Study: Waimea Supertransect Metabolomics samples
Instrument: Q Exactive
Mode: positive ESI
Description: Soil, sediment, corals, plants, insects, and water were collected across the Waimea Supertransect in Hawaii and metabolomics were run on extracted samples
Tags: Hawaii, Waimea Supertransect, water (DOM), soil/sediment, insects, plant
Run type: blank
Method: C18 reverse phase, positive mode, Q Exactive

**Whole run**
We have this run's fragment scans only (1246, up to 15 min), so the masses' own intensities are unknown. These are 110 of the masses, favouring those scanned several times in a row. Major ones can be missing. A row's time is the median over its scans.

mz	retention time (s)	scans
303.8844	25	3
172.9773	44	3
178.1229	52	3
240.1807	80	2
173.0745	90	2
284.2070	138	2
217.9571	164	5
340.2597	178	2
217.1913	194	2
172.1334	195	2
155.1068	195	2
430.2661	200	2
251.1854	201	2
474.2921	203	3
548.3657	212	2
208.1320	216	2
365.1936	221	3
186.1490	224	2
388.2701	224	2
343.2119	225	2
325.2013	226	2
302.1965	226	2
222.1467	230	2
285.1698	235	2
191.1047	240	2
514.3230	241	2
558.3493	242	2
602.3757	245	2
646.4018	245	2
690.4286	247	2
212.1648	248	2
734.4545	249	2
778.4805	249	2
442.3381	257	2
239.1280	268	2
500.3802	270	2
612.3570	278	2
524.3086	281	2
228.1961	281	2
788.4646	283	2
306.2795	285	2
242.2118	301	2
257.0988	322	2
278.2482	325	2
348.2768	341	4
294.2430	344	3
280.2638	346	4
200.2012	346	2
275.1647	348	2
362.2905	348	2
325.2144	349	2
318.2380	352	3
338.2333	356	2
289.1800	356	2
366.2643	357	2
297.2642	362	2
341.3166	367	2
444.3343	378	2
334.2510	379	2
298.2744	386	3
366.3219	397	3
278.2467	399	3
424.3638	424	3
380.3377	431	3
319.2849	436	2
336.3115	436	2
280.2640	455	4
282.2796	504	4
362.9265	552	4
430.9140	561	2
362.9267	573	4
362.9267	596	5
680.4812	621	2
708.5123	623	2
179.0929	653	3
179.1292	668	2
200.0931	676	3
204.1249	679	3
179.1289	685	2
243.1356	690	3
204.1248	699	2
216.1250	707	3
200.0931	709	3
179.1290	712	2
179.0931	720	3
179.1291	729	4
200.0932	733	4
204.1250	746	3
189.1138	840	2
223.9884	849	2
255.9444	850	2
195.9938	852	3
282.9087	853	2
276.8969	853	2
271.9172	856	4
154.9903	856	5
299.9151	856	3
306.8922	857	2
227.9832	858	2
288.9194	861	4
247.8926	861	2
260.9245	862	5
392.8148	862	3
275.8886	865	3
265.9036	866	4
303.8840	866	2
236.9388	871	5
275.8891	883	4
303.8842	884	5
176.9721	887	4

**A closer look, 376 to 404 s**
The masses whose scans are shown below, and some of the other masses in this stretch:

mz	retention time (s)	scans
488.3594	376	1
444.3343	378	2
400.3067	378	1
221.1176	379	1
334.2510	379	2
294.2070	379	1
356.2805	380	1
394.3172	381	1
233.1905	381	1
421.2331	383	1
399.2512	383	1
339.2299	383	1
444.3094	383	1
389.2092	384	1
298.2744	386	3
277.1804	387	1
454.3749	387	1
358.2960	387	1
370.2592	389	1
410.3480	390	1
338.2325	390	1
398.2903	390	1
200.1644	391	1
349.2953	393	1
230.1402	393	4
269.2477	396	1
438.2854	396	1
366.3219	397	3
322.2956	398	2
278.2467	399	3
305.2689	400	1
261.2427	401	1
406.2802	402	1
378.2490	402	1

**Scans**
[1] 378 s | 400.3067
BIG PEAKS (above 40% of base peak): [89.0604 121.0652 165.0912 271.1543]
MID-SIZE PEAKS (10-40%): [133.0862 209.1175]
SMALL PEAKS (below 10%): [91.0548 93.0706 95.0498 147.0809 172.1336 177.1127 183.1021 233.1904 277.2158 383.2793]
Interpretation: [M+NH4]+ of C22H38O5, probably Triton X-45(n=4), CC(C)(C)CC(C)(C)c1ccc(OCCOCCOCCOCCO)cc1. Confidence 0.78. Class: Benzene and substituted derivatives.
Ranked candidates for C22H38O5 [M+NH4]+: Triton X-45(n=4), CC(C)(C)CC(C)(C)c1ccc(OCCOCCOCCOCCO)cc1 0.78; not listed 0.22
Assigned peaks: 93.0706 = C7H9+; 121.0652 = C8H9O+; 147.0809 = C10H11O+; 165.0912 = C10H13O2+; 209.1175 = C12H17O3+; 271.1543 = C14H23O5+ (piece *c1ccc(OCCOCCOCCOCCO)cc1)

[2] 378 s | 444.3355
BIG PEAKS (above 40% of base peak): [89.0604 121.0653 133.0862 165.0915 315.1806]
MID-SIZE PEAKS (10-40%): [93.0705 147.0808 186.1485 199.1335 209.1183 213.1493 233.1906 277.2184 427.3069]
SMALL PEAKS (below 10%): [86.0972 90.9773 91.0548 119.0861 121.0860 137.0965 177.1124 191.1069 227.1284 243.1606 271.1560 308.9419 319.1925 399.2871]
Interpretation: Low-mass fragments fit 137.0965 C9H13O+, 133.0862 C6H13O3+, 121.0653 C8H9O+, 119.0861 C9H11+, 93.0705 C7H9+, 91.0548 C7H7+, 89.0604 C4H9O2+. No confident formula. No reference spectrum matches.

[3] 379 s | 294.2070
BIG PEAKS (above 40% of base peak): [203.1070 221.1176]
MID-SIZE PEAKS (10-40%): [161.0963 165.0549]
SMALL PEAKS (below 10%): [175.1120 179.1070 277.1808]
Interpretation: Composition C17H28NO3+; not identified further. Confidence 1.00. Class: Benzene and substituted derivatives.
Assigned peaks: 161.0963 = C11H13O+; 165.0549 = C9H9O3+; 175.1120 = C12H15O+; 179.1070 = C11H15O2+; 221.1176 = C13H17O3+ loss of C4H11N

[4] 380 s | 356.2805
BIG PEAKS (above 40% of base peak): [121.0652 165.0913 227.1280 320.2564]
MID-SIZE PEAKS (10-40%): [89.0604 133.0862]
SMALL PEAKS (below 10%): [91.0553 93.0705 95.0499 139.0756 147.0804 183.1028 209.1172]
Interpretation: Ion C20H38NO4+, likely [M+NH4]+ of C20H34O4; structure open. Confidence 0.96. Class: Benzene and substituted derivatives.
Ranked candidates for C20H34O4 [M+NH4]+: CC(C)(C)CC(C)(C)c1ccc(OCCOCCOCCO)cc1 0.49; not listed 0.51
Assigned peaks: 93.0705 = C7H9+; 121.0652 = C8H9O+; 139.0756 = C8H11O2+; 147.0804 = C10H11O+; 165.0913 = C10H13O2+; 227.1280 = C12H19O4+

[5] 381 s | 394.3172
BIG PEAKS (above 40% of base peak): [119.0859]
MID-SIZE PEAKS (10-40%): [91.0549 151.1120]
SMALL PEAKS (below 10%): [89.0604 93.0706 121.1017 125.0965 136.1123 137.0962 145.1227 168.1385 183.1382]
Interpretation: Ranked ion formulas (unconfirmed): C20H44NO6+ 0.90. The first would be C20H40O6 as [M+NH4]+. If C20H44NO6+: fragments: 168.1385 C10H18NO+, 151.1120 C10H15O+, 125.0965 C8H13O+, 119.0859 C9H11+, 93.0706 C7H9+, 91.0549 C7H7+, 89.0604 C4H9O2+. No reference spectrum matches.

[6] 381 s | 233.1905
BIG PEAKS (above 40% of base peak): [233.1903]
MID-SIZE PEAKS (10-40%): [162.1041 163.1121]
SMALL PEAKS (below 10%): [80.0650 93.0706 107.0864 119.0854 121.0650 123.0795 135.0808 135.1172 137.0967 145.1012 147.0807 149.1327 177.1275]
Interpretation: Composition C16H25O+; not identified further. Confidence 1.00.
Assigned peaks: 93.0706 = C7H9+; 107.0864 = C8H11+; 119.0854 = C9H11+; 121.0650 = C8H9O+; 135.0808 = C9H11O+ loss of C7H14; 135.1172 = C10H15+ loss of C6H10O; 137.0967 = C9H13O+ loss of C7H12; 145.1012 = C11H13+ loss of C5H12O; 147.0807 = C10H11O+ loss of C6H14; 149.1327 = C11H17+ loss of C5H8O; 162.1041 = C11H14O+•; 163.1121 = C11H15O+ loss of C5H10; 177.1275 = C12H17O+ loss of C4H8; 233.1903 = precursor

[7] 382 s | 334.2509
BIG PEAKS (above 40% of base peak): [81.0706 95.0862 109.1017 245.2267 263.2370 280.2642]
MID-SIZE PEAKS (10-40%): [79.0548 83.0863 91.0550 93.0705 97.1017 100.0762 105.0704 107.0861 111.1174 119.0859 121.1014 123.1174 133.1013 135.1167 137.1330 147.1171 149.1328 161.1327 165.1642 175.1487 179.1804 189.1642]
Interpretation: Low-mass fragments fit 165.1642 C12H21+, 161.1327 C12H17+, 149.1328 C11H17+, 147.1171 C11H15+, 137.1330 C10H17+, 133.1013 C10H13+, 123.1174 C9H15+, 121.1014 C9H13+, 119.0859 C9H11+, 111.1174 C8H15+, 109.1017 C8H13+, 107.0861 C8H11+, 105.0704 C8H9+, 100.0762 C5H10NO+, 97.1017 C7H13+, 95.0862 C7H11+, 93.0705 C7H9+, 91.0550 C7H7+, 83.0863 C6H11+, 81.0706 C6H9+, 79.0548 C6H7+. No confident formula. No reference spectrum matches.

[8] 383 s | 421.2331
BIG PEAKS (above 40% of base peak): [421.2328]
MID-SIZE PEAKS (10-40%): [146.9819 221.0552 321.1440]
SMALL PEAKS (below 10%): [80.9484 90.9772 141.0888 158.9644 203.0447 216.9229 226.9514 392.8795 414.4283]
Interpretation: Ion C18H39NaO7P+, likely [M+Na]+ of C18H39O7P; structure open. Confidence 1.00. Class: Organic phosphoric acids and derivatives.
Ranked candidates for C18H39O7P [M+Na]+: Tri(butoxyethyl)phosphate, CCCCOCCOP(=O)(OCCOCCCC)OCCOCCCC 0.17; not listed 0.83
Assigned peaks: 141.0888 = C6H14NaO2+; 146.9819 = C2H5NaO4P+; 203.0447 = C6H13NaO4P+; 221.0552 = C6H15NaO5P+; 321.1440 = C12H27NaO6P+; 421.2328 = precursor

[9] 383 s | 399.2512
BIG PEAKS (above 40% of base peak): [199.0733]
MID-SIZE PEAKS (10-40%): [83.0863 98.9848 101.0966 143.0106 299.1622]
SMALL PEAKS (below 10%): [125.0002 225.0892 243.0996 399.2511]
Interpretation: Comes out with scan 8, and the two masses fit one molecule, C18H39O7P, as [M+Na]+ there and [M+H]+ here. Putatively Tri(butoxyethyl)phosphate (C18H39O7P, [M+H]+): C(C)CCOCCOP(=O)(OCCOCCCC)OCCOCCCC.
Assigned peaks: 83.0863 = C6H11+; 98.9848 = H4O4P+; 101.0966 = C6H13O+ (piece *CCOCCCC); 125.0002 = C2H6O4P+; 143.0106 = C2H8O5P+; 199.0733 = C6H16O5P+; 225.0892 = C8H18O5P+; 243.0996 = C8H20O6P+; 299.1622 = C12H28O6P+ (piece *OP(=O)(OCCOCCCC)OCCOCCCC); 399.2511 = precursor

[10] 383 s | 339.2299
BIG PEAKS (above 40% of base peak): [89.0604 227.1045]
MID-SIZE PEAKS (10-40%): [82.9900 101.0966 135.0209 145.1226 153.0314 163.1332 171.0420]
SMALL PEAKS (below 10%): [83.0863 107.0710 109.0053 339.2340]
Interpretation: Ion formula probably C16H36O5P+. Confidence 0.88. Class: Organooxygen compounds.
Assigned peaks: 82.9900 = H4O3P+; 83.0863 = C6H11+; 89.0604 = C4H9O2+; 101.0966 = C6H13O+; 109.0053 = C2H6O3P+; 135.0209 = C4H8O3P+; 145.1226 = C8H17O2+; 153.0314 = C4H10O4P+; 171.0420 = C4H12O5P+; 227.1045 = C8H20O5P+; 339.2340 = precursor

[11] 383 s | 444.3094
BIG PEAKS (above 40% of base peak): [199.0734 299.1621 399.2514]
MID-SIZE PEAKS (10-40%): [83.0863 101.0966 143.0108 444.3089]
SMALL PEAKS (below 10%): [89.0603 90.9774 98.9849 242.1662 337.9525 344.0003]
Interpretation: Ion C20H47NO7P+, likely [M+NH4]+ of C20H43O7P; structure open. Confidence 0.84.
Ranked candidates for C20H43O7P [M+NH4]+: CCCCCCOCCOP(=O)(OCCOCCCC)OCCOCCCC (in silico) 0.10; not listed 0.90
Assigned peaks: 83.0863 = C6H11+; 89.0603 = C4H9O2+; 98.9849 = H4O4P+; 101.0966 = C6H13O+; 143.0108 = C2H8O5P+; 199.0734 = C6H16O5P+; 299.1621 = C12H28O6P+; 399.2514 = C18H40O7P+ loss of C2H7N; 444.3089 = precursor

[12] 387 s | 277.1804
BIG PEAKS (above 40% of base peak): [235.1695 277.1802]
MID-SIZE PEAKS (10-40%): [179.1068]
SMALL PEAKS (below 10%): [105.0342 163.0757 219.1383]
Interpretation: Composition C17H25O3+; not identified further. Confidence 0.99.
Assigned peaks: 105.0342 = C7H5O+; 179.1068 = C11H15O2+ loss of C6H10O; 235.1695 = C15H23O2+ loss of C2H2O; 277.1802 = precursor

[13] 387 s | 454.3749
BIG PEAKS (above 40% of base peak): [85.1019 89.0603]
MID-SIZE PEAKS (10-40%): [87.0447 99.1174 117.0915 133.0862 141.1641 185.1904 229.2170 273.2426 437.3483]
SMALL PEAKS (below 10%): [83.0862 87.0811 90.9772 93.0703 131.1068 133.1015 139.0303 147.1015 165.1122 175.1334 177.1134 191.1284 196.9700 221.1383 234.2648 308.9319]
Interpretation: Tentatively CCCCCCCCCCCOCCOCCOCCOCCOCCOCCO or a related isomer (C23H48O7, [M+NH4]+). Confidence 0.51.
Assigned peaks: 83.0862 = C6H11+; 85.1019 = C6H13+; 87.0447 = C4H7O2+; 87.0811 = C5H11O+; 89.0603 = C4H9O2+; 99.1174 = C7H15+; 117.0915 = C6H13O2+; 133.0862 = C6H13O3+; 133.1015 = C10H13+; 141.1641 = C10H21+; 175.1334 = C9H19O3+; 185.1904 = C12H25O+; 191.1284 = C9H19O4+; 229.2170 = C14H29O2+; 437.3483 = C23H49O7+ loss of NH3

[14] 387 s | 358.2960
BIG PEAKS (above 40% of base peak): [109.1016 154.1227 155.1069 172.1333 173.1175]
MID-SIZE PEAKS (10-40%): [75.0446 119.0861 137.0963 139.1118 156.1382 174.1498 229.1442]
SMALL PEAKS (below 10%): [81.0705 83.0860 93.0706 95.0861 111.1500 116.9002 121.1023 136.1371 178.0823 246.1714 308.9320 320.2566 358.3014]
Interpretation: Composition C20H40NO4+; not identified further. Confidence 0.93.
Assigned peaks: 75.0446 = C3H7O2+; 81.0705 = C6H9+; 83.0860 = C6H11+; 93.0706 = C7H9+; 95.0861 = C7H11+; 109.1016 = C8H13+; 119.0861 = C9H11+; 121.1023 = C9H13+; 137.0963 = C9H13O+; 139.1118 = C9H15O+; 154.1227 = C9H16NO+; 155.1069 = C9H15O2+; 156.1382 = C9H18NO+; 172.1333 = C9H18NO2+; 173.1175 = C9H17O3+; 174.1498 = C9H20NO2+; 229.1442 = C12H21O4+; 246.1714 = C12H24NO4+

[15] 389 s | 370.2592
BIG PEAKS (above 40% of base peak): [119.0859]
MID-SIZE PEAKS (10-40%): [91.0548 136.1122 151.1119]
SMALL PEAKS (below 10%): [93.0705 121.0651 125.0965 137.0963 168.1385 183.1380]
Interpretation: Composition C20H36NO5+; not identified further. Confidence 0.97.
Assigned peaks: 91.0548 = C7H7+; 93.0705 = C7H9+; 119.0859 = C9H11+; 121.0651 = C8H9O+; 125.0965 = C8H13O+; 151.1119 = C10H15O+; 168.1385 = C10H18NO+

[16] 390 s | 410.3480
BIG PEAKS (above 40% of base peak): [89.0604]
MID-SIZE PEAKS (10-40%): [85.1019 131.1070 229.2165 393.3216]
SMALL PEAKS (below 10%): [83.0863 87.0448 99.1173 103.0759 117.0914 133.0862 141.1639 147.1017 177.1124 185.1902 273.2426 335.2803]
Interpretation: Tentatively 2-[2-[2-[2-(2-undecoxyethoxy)ethoxy]ethoxy]ethoxy]ethanol, CCCCCCCCCCCOCCOCCOCCOCCOCCO or a related isomer (C21H44O6, [M+NH4]+). Confidence 0.51.
Assigned peaks: 83.0863 = C6H11+; 85.1019 = C6H13+; 87.0448 = C4H7O2+; 131.1070 = C7H15O2+; 147.1017 = C7H15O3+; 393.3216 = C21H45O6+ loss of NH3

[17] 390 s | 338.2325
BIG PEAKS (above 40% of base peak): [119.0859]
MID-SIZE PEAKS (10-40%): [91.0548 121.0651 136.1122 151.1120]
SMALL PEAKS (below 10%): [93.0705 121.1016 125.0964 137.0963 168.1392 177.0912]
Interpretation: Ion formula probably C19H32NO4+. Confidence 0.82.
Assigned peaks: 91.0548 = C7H7+; 93.0705 = C7H9+; 119.0859 = C9H11+; 121.0651 = C8H9O+; 125.0964 = C8H13O+; 136.1122 = C9H14N+; 151.1120 = C10H15O+

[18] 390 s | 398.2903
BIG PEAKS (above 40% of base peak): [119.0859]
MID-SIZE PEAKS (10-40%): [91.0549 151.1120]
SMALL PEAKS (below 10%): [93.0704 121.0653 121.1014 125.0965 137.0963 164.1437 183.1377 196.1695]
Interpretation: Ion formula probably C22H40NO5+. Confidence 0.54.
Assigned peaks: 91.0549 = C7H7+; 93.0704 = C7H9+; 119.0859 = C9H11+; 121.0653 = C8H9O+; 125.0965 = C8H13O+; 151.1120 = C10H15O+; 164.1437 = C11H18N+

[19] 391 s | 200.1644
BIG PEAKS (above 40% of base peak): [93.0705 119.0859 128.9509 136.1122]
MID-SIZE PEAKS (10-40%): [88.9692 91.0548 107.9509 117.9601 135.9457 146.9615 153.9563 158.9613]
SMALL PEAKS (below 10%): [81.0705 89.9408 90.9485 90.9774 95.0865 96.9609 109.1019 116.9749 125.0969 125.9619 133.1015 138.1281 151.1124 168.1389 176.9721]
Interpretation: Composition C11H22NO2+; not identified further. Confidence 0.91.
Assigned peaks: 81.0705 = C6H9+; 91.0548 = C7H7+; 93.0705 = C7H9+; 119.0859 = C9H11+; 133.1015 = C10H13+; 136.1122 = C9H14N+; 138.1281 = C9H16N+ loss of C2H6O2; 151.1124 = C10H15O+; 168.1389 = C10H18NO+ loss of CH4O

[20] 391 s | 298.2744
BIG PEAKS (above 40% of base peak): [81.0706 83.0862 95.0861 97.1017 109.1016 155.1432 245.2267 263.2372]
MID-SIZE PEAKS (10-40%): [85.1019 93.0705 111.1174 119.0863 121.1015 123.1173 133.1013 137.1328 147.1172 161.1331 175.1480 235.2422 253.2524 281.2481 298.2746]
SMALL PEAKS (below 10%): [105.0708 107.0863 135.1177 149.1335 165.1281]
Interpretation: Composition C18H36NO2+; not identified further. Confidence 1.00.
Assigned peaks: 81.0706 = C6H9+; 83.0862 = C6H11+; 85.1019 = C6H13+; 93.0705 = C7H9+; 95.0861 = C7H11+; 97.1017 = C7H13+; 105.0708 = C8H9+; 107.0863 = C8H11+; 109.1016 = C8H13+; 111.1174 = C8H15+; 119.0863 = C9H11+; 121.1015 = C9H13+; 123.1173 = C9H15+; 133.1013 = C10H13+; 135.1177 = C10H15+; 137.1328 = C10H17+; 147.1172 = C11H15+; 149.1335 = C11H17+; 155.1432 = C10H19O+; 161.1331 = C12H17+; 235.2422 = C17H31+ loss of CH5NO2; 245.2267 = C18H29+ loss of 2 H2O + NH3; 263.2372 = C18H31O+ loss of H2O + NH3; 281.2481 = C18H33O2+ loss of NH3; 298.2746 = precursor

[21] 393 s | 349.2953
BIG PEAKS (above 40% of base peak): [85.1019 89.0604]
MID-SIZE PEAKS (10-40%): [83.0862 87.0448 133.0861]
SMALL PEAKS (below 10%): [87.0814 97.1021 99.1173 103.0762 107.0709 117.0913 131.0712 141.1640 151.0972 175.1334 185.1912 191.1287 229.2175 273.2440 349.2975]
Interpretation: Composition C19H41O5+; not identified further. Confidence 1.00. Class: Organooxygen compounds.
Assigned peaks: 83.0862 = C6H11+; 85.1019 = C6H13+; 87.0448 = C4H7O2+; 99.1173 = C7H15+; 103.0762 = C5H11O2+; 117.0913 = C6H13O2+; 141.1640 = C10H21+; 185.1912 = C12H25O+; 349.2975 = precursor

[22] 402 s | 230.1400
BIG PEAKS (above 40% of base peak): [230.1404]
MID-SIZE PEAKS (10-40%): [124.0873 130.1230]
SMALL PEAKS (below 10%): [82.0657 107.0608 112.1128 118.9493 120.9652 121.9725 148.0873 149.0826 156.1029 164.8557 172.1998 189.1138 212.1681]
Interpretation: Ion formula probably C12H16N5+. The call may need more than this one scan. Confidence 0.83.
Assigned peaks: 82.0657 = C5H8N+; 107.0608 = C6H7N2+; 124.0873 = C6H10N3+; 148.0873 = C8H10N3+ loss of C4H6N2; 149.0826 = C7H9N4+ loss of C5H7N; 189.1138 = C10H13N4+ loss of C2H3N; 230.1404 = precursor

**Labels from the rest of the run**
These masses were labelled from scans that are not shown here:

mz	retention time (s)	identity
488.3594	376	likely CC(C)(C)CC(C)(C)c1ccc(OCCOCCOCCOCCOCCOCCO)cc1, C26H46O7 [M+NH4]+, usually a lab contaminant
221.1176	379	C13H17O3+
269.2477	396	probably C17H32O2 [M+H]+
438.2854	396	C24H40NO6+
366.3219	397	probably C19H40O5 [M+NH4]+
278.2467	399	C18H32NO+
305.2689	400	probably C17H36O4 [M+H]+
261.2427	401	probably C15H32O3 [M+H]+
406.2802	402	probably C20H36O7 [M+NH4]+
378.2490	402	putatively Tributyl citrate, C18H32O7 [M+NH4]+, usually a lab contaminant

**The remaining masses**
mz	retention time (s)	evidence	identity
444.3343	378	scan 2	not assigned
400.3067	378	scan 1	likely Triton X-45(n=4), C22H38O5 [M+NH4]+, usually a lab contaminant
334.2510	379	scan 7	not assigned
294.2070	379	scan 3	C17H28NO3+
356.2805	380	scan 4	probably C20H34O4 [M+NH4]+
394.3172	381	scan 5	not assigned
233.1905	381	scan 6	C16H25O+
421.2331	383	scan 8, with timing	probably [M+Na]+ of the molecule that gives 399.2512 (putatively Tri(butoxyethyl)phosphate), usually a lab contaminant
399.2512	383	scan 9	putatively Tri(butoxyethyl)phosphate, C18H39O7P [M+H]+, usually a lab contaminant
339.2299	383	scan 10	tentatively C16H36O5P+
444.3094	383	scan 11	probably C20H43O7P [M+NH4]+
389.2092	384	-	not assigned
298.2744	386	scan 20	C18H36NO2+
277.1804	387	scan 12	C17H25O3+
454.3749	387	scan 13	tentatively CCCCCCCCCCCOCCOCCOCCOCCOCCOCCO or an isomer, C23H48O7 [M+NH4]+, usually a lab contaminant
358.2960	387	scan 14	C20H40NO4+
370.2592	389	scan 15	C20H36NO5+
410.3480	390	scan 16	tentatively 2-[2-[2-[2-(2-undecoxyethoxy)ethoxy]ethoxy]ethoxy]ethanol or an isomer, C21H44O6 [M+NH4]+, usually a lab contaminant
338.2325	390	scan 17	tentatively C19H32NO4+
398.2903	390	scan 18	tentatively C22H40NO5+
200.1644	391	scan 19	C11H22NO2+
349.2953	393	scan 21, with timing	probably [M+H]+ of the molecule that gives 366.3219 (C19H40O5)
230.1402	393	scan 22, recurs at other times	tentatively C12H16N5+ (perhaps background, or a peak's tail)
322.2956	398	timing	probably [M+NH4]+ of the molecule that gives 305.2689 (C17H36O4)

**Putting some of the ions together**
- At 383 s, 2 masses probably come from one molecule, putatively Tri(butoxyethyl)phosphate (C18H39O7P), usually a lab contaminant: 399.2512 [M+H]+ and 421.2331 [M+Na]+.
- At 397 s, 2 masses probably come from one molecule, C19H40O5: 366.3219 [M+NH4]+ and 349.2953 [M+H]+.
- At 400 s, 2 masses probably come from one molecule, C17H36O4: 305.2689 [M+H]+ and 322.2956 [M+NH4]+.